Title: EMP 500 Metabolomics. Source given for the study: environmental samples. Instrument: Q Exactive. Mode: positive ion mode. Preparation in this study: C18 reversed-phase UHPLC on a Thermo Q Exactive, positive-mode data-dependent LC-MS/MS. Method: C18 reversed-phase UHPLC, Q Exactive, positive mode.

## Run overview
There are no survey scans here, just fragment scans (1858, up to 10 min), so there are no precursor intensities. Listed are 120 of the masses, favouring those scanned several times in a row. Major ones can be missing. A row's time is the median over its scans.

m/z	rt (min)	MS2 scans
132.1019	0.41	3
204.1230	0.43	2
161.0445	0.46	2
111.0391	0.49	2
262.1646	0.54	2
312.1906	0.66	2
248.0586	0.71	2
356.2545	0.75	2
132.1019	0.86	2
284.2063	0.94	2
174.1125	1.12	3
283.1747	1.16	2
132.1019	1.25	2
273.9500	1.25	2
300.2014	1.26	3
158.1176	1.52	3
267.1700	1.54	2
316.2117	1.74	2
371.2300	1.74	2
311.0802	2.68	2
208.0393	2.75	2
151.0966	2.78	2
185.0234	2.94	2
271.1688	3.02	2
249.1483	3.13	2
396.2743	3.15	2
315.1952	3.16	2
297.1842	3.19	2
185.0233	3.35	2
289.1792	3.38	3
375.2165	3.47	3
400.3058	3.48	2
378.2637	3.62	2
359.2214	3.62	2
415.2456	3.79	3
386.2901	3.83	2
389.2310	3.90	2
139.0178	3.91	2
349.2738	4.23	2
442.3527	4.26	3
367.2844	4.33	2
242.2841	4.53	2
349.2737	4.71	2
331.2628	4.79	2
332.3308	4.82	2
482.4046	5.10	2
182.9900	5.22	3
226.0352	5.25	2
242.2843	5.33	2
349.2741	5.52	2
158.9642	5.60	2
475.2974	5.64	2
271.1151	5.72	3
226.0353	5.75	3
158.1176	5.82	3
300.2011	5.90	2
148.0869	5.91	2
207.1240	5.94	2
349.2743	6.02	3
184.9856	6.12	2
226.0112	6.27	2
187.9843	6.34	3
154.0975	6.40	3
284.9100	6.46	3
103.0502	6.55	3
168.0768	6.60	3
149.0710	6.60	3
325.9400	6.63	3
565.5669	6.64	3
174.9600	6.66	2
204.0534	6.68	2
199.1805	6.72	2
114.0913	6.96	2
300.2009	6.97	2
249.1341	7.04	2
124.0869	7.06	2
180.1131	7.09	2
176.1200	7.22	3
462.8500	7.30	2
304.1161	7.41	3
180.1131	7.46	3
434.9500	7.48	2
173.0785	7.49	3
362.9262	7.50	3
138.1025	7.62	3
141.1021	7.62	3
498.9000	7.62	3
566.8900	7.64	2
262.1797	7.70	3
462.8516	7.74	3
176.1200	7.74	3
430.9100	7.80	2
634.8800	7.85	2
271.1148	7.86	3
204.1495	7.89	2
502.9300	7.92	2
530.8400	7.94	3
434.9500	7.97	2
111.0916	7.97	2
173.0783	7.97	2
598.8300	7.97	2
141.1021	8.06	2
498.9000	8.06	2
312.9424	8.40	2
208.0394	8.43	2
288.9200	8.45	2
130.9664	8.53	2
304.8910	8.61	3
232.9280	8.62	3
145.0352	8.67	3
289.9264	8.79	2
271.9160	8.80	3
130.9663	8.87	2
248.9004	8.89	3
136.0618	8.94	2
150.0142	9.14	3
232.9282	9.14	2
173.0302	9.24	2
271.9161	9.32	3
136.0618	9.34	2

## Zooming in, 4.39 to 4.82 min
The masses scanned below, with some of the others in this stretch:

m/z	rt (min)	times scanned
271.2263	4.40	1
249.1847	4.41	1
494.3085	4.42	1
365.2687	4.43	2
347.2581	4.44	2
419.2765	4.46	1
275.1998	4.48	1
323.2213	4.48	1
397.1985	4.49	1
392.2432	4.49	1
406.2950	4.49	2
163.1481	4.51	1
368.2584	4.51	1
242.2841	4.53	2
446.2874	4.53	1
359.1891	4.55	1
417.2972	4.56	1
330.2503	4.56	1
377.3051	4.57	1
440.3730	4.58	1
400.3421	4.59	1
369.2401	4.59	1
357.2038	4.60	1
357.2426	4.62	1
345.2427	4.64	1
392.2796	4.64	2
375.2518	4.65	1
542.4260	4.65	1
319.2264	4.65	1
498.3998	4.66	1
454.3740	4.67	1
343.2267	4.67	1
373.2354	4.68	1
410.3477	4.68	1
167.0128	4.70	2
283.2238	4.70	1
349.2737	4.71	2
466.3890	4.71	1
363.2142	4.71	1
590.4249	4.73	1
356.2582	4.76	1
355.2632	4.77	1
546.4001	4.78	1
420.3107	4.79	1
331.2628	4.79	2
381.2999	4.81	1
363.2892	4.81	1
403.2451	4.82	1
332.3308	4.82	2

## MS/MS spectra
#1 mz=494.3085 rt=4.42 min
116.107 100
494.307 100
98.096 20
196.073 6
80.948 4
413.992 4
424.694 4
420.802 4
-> Formula candidates: C25H45NNaO7+ 0.10. Small ions: 98.096 C6H12N+.

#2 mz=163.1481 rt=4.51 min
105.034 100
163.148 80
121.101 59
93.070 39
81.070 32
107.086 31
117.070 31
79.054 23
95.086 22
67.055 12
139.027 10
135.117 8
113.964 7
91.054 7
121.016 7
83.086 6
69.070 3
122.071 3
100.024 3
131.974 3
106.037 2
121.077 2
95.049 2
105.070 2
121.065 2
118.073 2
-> Ion formula C12H19+; adduct and structure open.
Fragment ions:
- 163.148 = C12H19+ (precursor)
- 135.117 = C10H15+
- 121.101 = C9H13+
- 107.086 = C8H11+
- 95.086 = C7H11+
- 93.070 = C7H9+
- 91.054 = C7H7+
- 83.086 = C6H11+
- 81.070 = C6H9+
- 79.054 = C6H7+
- 67.055 = C5H7+

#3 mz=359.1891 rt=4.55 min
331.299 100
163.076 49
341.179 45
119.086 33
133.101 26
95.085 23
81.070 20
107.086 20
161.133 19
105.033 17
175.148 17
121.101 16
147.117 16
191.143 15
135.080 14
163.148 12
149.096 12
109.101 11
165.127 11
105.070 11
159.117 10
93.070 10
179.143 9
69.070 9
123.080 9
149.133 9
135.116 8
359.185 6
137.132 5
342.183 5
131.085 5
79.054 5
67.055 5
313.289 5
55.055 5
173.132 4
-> Mass differences fit H2O to 341.179. Small ions: 163.148 C12H19+, 161.133 C12H17+, 159.117 C12H15+, 149.133 C11H17+, 147.117 C11H15+, 137.132 C10H17+, 135.116 C10H15+, 133.101 C10H13+, 131.085 C10H11+, 121.101 C9H13+, 119.086 C9H11+, 109.101 C8H13+, 107.086 C8H11+, 105.070 C8H9+, 95.085 C7H11+, 93.070 C7H9+, 81.070 C6H9+, 79.054 C6H7+, 69.070 C5H9+, 67.055 C5H7+.

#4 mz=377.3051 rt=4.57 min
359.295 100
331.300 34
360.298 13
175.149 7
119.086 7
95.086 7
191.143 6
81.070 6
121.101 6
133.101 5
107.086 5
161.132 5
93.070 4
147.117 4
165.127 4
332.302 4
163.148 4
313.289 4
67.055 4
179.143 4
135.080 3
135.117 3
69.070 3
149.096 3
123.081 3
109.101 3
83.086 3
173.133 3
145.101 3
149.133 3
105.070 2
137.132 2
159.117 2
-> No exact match. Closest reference: FA 18:2;O3 ([M+H-2H2O]+ 293.2111), shifted by +84.0939 (+C6H12). That gives C24H41O3+. The scaffold is a hypothesis.
Fragment ions:
- 359.295 = C24H39O2+
- 331.300 = C23H39O+
- 313.289 = C23H37+
- 191.143 = C13H19O+
- 179.143 = C12H19O+
- 175.149 = C13H19+
- 173.133 = C13H17+
- 163.148 = C12H19+
- 161.132 = C12H17+
- 159.117 = C12H15+
- 149.133 = C11H17+
- 149.096 = C10H13O+
- 147.117 = C11H15+
- 145.101 = C11H13+
- 135.117 = C10H15+
- 135.080 = C9H11O+
- 133.101 = C10H13+
- 123.081 = C8H11O+
- 121.101 = C9H13+
- 119.086 = C9H11+
- 109.101 = C8H13+
- 107.086 = C8H11+
- 105.070 = C8H9+
- 95.086 = C7H11+
- 93.070 = C7H9+
- 83.086 = C6H11+
- 81.070 = C6H9+
- 69.070 = C5H9+
- 67.055 = C5H7+

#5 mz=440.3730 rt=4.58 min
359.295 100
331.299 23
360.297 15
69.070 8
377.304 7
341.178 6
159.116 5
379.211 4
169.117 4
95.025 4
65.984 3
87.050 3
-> Ion formula probably C26H50NO4+.
Fragment ions:
- 377.304 = C24H41O3+
- 359.295 = C24H39O2+
- 331.299 = C23H39O+
- 159.116 = C12H15+
- 69.070 = C5H9+
Candidates for C26H46O4 [M+NH4]+, with the chance of each:
- 0.24 COC(=O)C1CC=C(CCCC(C)CCCC(C)CCCC(C)C)CC1C(=O)OC
- 0.76 not listed

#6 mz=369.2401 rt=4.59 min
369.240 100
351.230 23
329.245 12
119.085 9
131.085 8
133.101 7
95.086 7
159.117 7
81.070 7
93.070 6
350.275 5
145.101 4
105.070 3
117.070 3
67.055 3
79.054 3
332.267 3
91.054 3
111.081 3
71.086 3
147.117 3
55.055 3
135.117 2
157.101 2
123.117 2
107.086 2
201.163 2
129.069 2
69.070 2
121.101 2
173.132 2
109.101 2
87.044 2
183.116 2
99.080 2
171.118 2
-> Ion C22H34NaO3+, likely [M+Na]+ of C22H34O3; structure open.
Fragment ions:
- 369.240 = C22H34NaO3+ (precursor)
- 351.230 = C22H32NaO2+
- 201.163 = C15H21+
- 159.117 = C12H15+
- 157.101 = C12H13+
- 147.117 = C11H15+
- 145.101 = C11H13+
- 135.117 = C10H15+
- 133.101 = C10H13+
- 131.085 = C10H11+
- 129.069 = C10H9+
- 123.117 = C9H15+
- 121.101 = C9H13+
- 119.085 = C9H11+
- 117.070 = C9H9+
- 111.081 = C7H11O+
- 109.101 = C8H13+
- 107.086 = C8H11+
- 105.070 = C8H9+
- 99.080 = C6H11O+
- 95.086 = C7H11+
- 93.070 = C7H9+
- 91.054 = C7H7+
- 87.044 = C4H7O2+
- 81.070 = C6H9+
- 79.054 = C6H7+
- 71.086 = C5H11+
- 69.070 = C5H9+
- 67.055 = C5H7+
- 55.055 = C4H7+

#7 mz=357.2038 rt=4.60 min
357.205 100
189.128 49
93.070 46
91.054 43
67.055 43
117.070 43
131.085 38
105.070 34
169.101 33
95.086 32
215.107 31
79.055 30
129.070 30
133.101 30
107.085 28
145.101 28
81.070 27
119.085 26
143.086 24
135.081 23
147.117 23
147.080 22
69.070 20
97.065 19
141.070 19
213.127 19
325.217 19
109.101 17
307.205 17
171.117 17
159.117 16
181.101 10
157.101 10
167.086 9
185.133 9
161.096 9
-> Ion C20H30NaO4+, likely [M+Na]+ of C20H30O4; structure open.
Fragment ions:
- 357.205 = C20H30NaO4+ (precursor)
- 215.107 = C14H15O2+
- 213.127 = C15H17O+
- 189.128 = C13H17O+
- 185.133 = C14H17+
- 181.101 = C14H13+
- 171.117 = C13H15+
- 169.101 = C13H13+
- 167.086 = C13H11+
- 161.096 = C11H13O+
- 159.117 = C12H15+
- 157.101 = C12H13+
- 147.117 = C11H15+
- 147.080 = C10H11O+
- 145.101 = C11H13+
- 143.086 = C11H11+
- 141.070 = C11H9+
- 135.081 = C9H11O+
- 133.101 = C10H13+
- 131.085 = C10H11+
- 129.070 = C10H9+
- 119.085 = C9H11+
- 117.070 = C9H9+
- 109.101 = C8H13+
- 107.085 = C8H11+
- 105.070 = C8H9+
- 97.065 = C6H9O+
- 95.086 = C7H11+
- 93.070 = C7H9+
- 91.054 = C7H7+
- 81.070 = C6H9+
- 79.055 = C6H7+
- 69.070 = C5H9+
- 67.055 = C5H7+

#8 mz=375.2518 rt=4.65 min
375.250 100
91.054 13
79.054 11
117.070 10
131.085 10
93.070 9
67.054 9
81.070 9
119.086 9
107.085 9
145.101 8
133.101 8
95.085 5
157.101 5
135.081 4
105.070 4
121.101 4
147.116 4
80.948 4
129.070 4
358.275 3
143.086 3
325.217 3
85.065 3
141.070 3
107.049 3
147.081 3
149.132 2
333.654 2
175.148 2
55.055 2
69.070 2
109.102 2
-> Ion C21H36NaO4+, likely [M+Na]+ of C21H36O4; structure open. This ion alone may not settle the call.
Fragment ions:
- 375.250 = C21H36NaO4+ (precursor)
- 175.148 = C13H19+
- 157.101 = C12H13+
- 149.132 = C11H17+
- 147.116 = C11H15+
- 147.081 = C10H11O+
- 145.101 = C11H13+
- 143.086 = C11H11+
- 141.070 = C11H9+
- 135.081 = C9H11O+
- 133.101 = C10H13+
- 131.085 = C10H11+
- 129.070 = C10H9+
- 121.101 = C9H13+
- 119.086 = C9H11+
- 117.070 = C9H9+
- 109.102 = C8H13+
- 107.085 = C8H11+
- 107.049 = C7H7O+
- 105.070 = C8H9+
- 95.085 = C7H11+
- 93.070 = C7H9+
- 91.054 = C7H7+
- 85.065 = C5H9O+
- 81.070 = C6H9+
- 79.054 = C6H7+
- 69.070 = C5H9+
- 67.054 = C5H7+
- 55.055 = C4H7+

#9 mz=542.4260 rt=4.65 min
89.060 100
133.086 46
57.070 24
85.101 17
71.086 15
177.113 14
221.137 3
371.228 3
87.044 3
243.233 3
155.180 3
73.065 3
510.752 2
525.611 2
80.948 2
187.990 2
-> Tentatively CCCCCCCCCCCOCCOCCOCCOCCOCCOCCOCCOCCO or a related isomer (C27H56O9, [M+NH4]+). Likely class: Organooxygen compounds.
Fragment ions:
- 177.113 = C8H17O4+
- 133.086 = C6H13O3+
- 89.060 = C4H9O2+
- 85.101 = C6H13+
- 71.086 = C5H11+
- 57.070 = C4H9+

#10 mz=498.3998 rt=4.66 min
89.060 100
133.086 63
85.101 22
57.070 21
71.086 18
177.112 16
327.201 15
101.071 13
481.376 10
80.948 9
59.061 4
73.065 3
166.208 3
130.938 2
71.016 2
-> Tentatively CCCCCCCCCCCOCCOCCOCCOCCOCCOCCOCCO or a related isomer (C25H52O8, [M+NH4]+). Likely class: Organooxygen compounds.
Fragment ions:
- 481.376 = C25H53O8+
- 327.201 = C14H31O8+
- 177.112 = C8H17O4+
- 133.086 = C6H13O3+
- 89.060 = C4H9O2+
- 85.101 = C6H13+
- 71.086 = C5H11+
- 57.070 = C4H9+

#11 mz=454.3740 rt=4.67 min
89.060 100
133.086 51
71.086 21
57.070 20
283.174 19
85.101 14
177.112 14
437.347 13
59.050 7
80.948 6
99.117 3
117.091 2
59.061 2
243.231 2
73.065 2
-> Tentatively CCCCCCCCCCCOCCOCCOCCOCCOCCOCCO or a related isomer (C23H48O7, [M+NH4]+). Likely class: Organooxygen compounds.
Fragment ions:
- 437.347 = C23H49O7+
- 283.174 = C12H27O7+
- 177.112 = C8H17O4+
- 133.086 = C6H13O3+
- 89.060 = C4H9O2+
- 85.101 = C6H13+
- 71.086 = C5H11+
- 59.050 = C3H7O+
- 57.070 = C4H9+

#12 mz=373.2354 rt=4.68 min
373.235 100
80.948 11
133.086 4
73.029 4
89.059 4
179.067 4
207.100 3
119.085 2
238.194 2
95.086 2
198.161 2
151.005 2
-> Ion formula probably C23H33O4+. This scan alone may not settle the call.

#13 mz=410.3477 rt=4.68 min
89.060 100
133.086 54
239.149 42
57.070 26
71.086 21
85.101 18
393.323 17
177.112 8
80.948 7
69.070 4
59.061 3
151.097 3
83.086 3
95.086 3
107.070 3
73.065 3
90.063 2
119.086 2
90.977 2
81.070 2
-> Tentatively 2-[2-[2-[2-(2-undecoxyethoxy)ethoxy]ethoxy]ethoxy]ethanol, CCCCCCCCCCCOCCOCCOCCOCCOCCO or a related isomer (C21H44O6, [M+NH4]+). Likely class: Organooxygen compounds.
Fragment ions:
- 393.323 = C21H45O6+
- 239.149 = C10H23O6+
- 85.101 = C6H13+
- 71.086 = C5H11+
- 57.070 = C4H9+

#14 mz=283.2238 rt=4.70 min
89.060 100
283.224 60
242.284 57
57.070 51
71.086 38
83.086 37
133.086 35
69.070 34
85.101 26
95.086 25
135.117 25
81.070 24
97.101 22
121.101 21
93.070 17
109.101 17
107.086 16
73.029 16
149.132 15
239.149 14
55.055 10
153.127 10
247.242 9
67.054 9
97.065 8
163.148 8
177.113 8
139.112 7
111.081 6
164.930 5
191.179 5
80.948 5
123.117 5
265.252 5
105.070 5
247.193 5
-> Ion formula probably C15H32NaO3+.
Fragment ions:
- 283.224 = C15H32NaO3+ (precursor)
- 191.179 = C14H23+
- 163.148 = C12H19+
- 153.127 = C10H17O+
- 149.132 = C11H17+
- 139.112 = C9H15O+
- 135.117 = C10H15+
- 123.117 = C9H15+
- 121.101 = C9H13+
- 111.081 = C7H11O+
- 109.101 = C8H13+
- 107.086 = C8H11+
- 97.101 = C7H13+
- 97.065 = C6H9O+
- 95.086 = C7H11+
- 93.070 = C7H9+
- 85.101 = C6H13+
- 83.086 = C6H11+
- 81.070 = C6H9+
- 73.029 = C3H5O2+
- 71.086 = C5H11+
- 69.070 = C5H9+
- 67.054 = C5H7+
- 57.070 = C4H9+
- 55.055 = C4H7+
Candidates for C15H32O3 [M+Na]+, with the chance of each:
- 0.09 2-(2-undecoxyethoxy)ethanol, CCCCCCCCCCCOCCOCCO
- 0.91 not listed

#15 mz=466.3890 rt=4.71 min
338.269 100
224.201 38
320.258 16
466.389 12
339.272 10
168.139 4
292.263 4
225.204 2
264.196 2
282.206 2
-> Ion formula probably C28H52NO4+.
Fragment ions:
- 466.389 = C28H52NO4+ (precursor)
- 338.269 = C20H36NO3+
- 320.258 = C20H34NO2+
- 224.201 = C14H26NO+
- 168.139 = C10H18NO+

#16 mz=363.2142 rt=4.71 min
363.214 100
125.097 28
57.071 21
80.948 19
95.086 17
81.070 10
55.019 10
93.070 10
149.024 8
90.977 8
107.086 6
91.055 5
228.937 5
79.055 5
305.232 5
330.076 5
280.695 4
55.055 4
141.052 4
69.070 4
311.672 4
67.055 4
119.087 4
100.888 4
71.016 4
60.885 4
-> Small ions: 125.097 C8H13O+, 107.086 C8H11+, 95.086 C7H11+, 93.070 C7H9+, 91.055 C7H7+, 81.070 C6H9+, 79.055 C6H7+, 69.070 C5H9+, 67.055 C5H7+, 57.071 C4H9+, 55.055 C4H7+, 55.019 C3H3O+. Possible markers: 91.055 (benzyl or tropylium).

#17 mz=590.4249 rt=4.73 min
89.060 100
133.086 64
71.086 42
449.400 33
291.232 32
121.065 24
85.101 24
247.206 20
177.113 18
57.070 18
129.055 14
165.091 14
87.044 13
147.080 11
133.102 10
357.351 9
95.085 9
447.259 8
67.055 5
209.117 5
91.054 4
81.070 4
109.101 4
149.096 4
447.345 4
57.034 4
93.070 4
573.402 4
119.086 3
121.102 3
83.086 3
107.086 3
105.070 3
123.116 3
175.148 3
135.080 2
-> Tentatively CCCCCCCCCc1ccc(OCCOCCOCCOCCOCCOCCOCCOCCO)cc1 or a related isomer (C31H56O9, [M+NH4]+). Likely class: Phenol ethers.
Fragment ions:
- 449.400 = C29H53O3+
- 447.259 = C22H39O9+
- 291.232 = C19H31O2+
- 247.206 = C17H27O+
- 209.117 = C12H17O3+
- 165.091 = C10H13O2+
- 147.080 = C10H11O+
- 133.102 = C10H13+
- 129.055 = C6H9O3+
- 121.065 = C8H9O+
- 95.085 = C7H11+
- 91.054 = C7H7+
- 87.044 = C4H7O2+
- 85.101 = C6H13+
- 81.070 = C6H9+
- 71.086 = C5H11+
- 67.055 = C5H7+
- 57.070 = C4H9+
Candidates for C31H56O9 [M+NH4]+, with the chance of each:
- 0.42 CCCCCCCCCc1ccc(OCCOCCOCCOCCOCCOCCOCCOCCO)cc1
- 0.07 CCCCCCC(C)(C)c1ccc(OCCOCCOCCOCCOCCOCCOCCOCCO)cc1
- 0.03 CCC(C)CCC(CC)c1ccc(OCCOCCOCCOCCOCCOCCOCCOCCO)cc1
- 0.48 not listed

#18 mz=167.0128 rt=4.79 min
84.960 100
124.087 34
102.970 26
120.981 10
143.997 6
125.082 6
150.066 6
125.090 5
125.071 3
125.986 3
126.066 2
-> Probably not a sample metabolite as such: calcium adduct ion, CaC5H7N2O2+.

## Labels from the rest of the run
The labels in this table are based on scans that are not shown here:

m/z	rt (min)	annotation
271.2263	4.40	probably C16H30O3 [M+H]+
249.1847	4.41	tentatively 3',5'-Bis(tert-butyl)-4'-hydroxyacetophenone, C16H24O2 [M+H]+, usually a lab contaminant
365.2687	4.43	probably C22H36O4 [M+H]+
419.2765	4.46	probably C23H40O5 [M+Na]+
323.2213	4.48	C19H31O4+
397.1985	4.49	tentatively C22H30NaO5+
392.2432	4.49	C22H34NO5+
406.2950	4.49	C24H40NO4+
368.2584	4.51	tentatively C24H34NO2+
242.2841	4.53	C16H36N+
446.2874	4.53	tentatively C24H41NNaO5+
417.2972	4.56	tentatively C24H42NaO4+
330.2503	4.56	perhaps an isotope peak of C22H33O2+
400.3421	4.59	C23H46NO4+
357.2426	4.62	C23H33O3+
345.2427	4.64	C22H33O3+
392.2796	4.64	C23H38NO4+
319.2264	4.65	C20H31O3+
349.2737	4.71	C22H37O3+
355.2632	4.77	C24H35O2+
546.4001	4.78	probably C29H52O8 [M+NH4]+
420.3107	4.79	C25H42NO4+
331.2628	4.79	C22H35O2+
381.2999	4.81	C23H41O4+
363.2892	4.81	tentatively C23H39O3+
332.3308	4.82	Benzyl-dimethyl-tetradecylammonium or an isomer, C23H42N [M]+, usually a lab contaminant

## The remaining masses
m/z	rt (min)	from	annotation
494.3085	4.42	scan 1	unlabelled
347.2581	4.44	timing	probably [M+H-H2O]+ of the molecule that gives 365.2687 (C22H36O4)
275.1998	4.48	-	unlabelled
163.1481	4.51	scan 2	C12H19+
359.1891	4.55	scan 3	unlabelled
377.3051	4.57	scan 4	C24H41O3+
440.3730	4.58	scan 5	tentatively C26H50NO4+
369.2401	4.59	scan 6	probably C22H34O3 [M+Na]+
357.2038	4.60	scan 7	probably C20H30O4 [M+Na]+
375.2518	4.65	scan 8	probably C21H36O4 [M+Na]+
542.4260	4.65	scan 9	tentatively CCCCCCCCCCCOCCOCCOCCOCCOCCOCCOCCOCCO or an isomer, C27H56O9 [M+NH4]+, usually a lab contaminant
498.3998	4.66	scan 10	tentatively CCCCCCCCCCCOCCOCCOCCOCCOCCOCCOCCO or an isomer, C25H52O8 [M+NH4]+, usually a lab contaminant
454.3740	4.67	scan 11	tentatively CCCCCCCCCCCOCCOCCOCCOCCOCCOCCO or an isomer, C23H48O7 [M+NH4]+, usually a lab contaminant
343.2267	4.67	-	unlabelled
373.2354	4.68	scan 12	tentatively C23H33O4+
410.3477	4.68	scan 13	tentatively 2-[2-[2-[2-(2-undecoxyethoxy)ethoxy]ethoxy]ethoxy]ethanol or an isomer, C21H44O6 [M+NH4]+, usually a lab contaminant
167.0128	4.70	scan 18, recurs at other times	probably a calcium adduct ion (perhaps background, or a peak's tail)
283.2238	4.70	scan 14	tentatively C15H32NaO3+
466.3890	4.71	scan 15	tentatively C28H52NO4+
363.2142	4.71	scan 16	unlabelled
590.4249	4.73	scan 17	tentatively CCCCCCCCCc1ccc(OCCOCCOCCOCCOCCOCCOCCOCCO)cc1 or an isomer, C31H56O9 [M+NH4]+, usually a lab contaminant
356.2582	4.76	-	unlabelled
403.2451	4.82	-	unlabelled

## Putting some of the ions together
- At 4.43 min, 2 masses probably come from one molecule, C22H36O4: 365.2687 [M+H]+ and 347.2581 [M+H-H2O]+.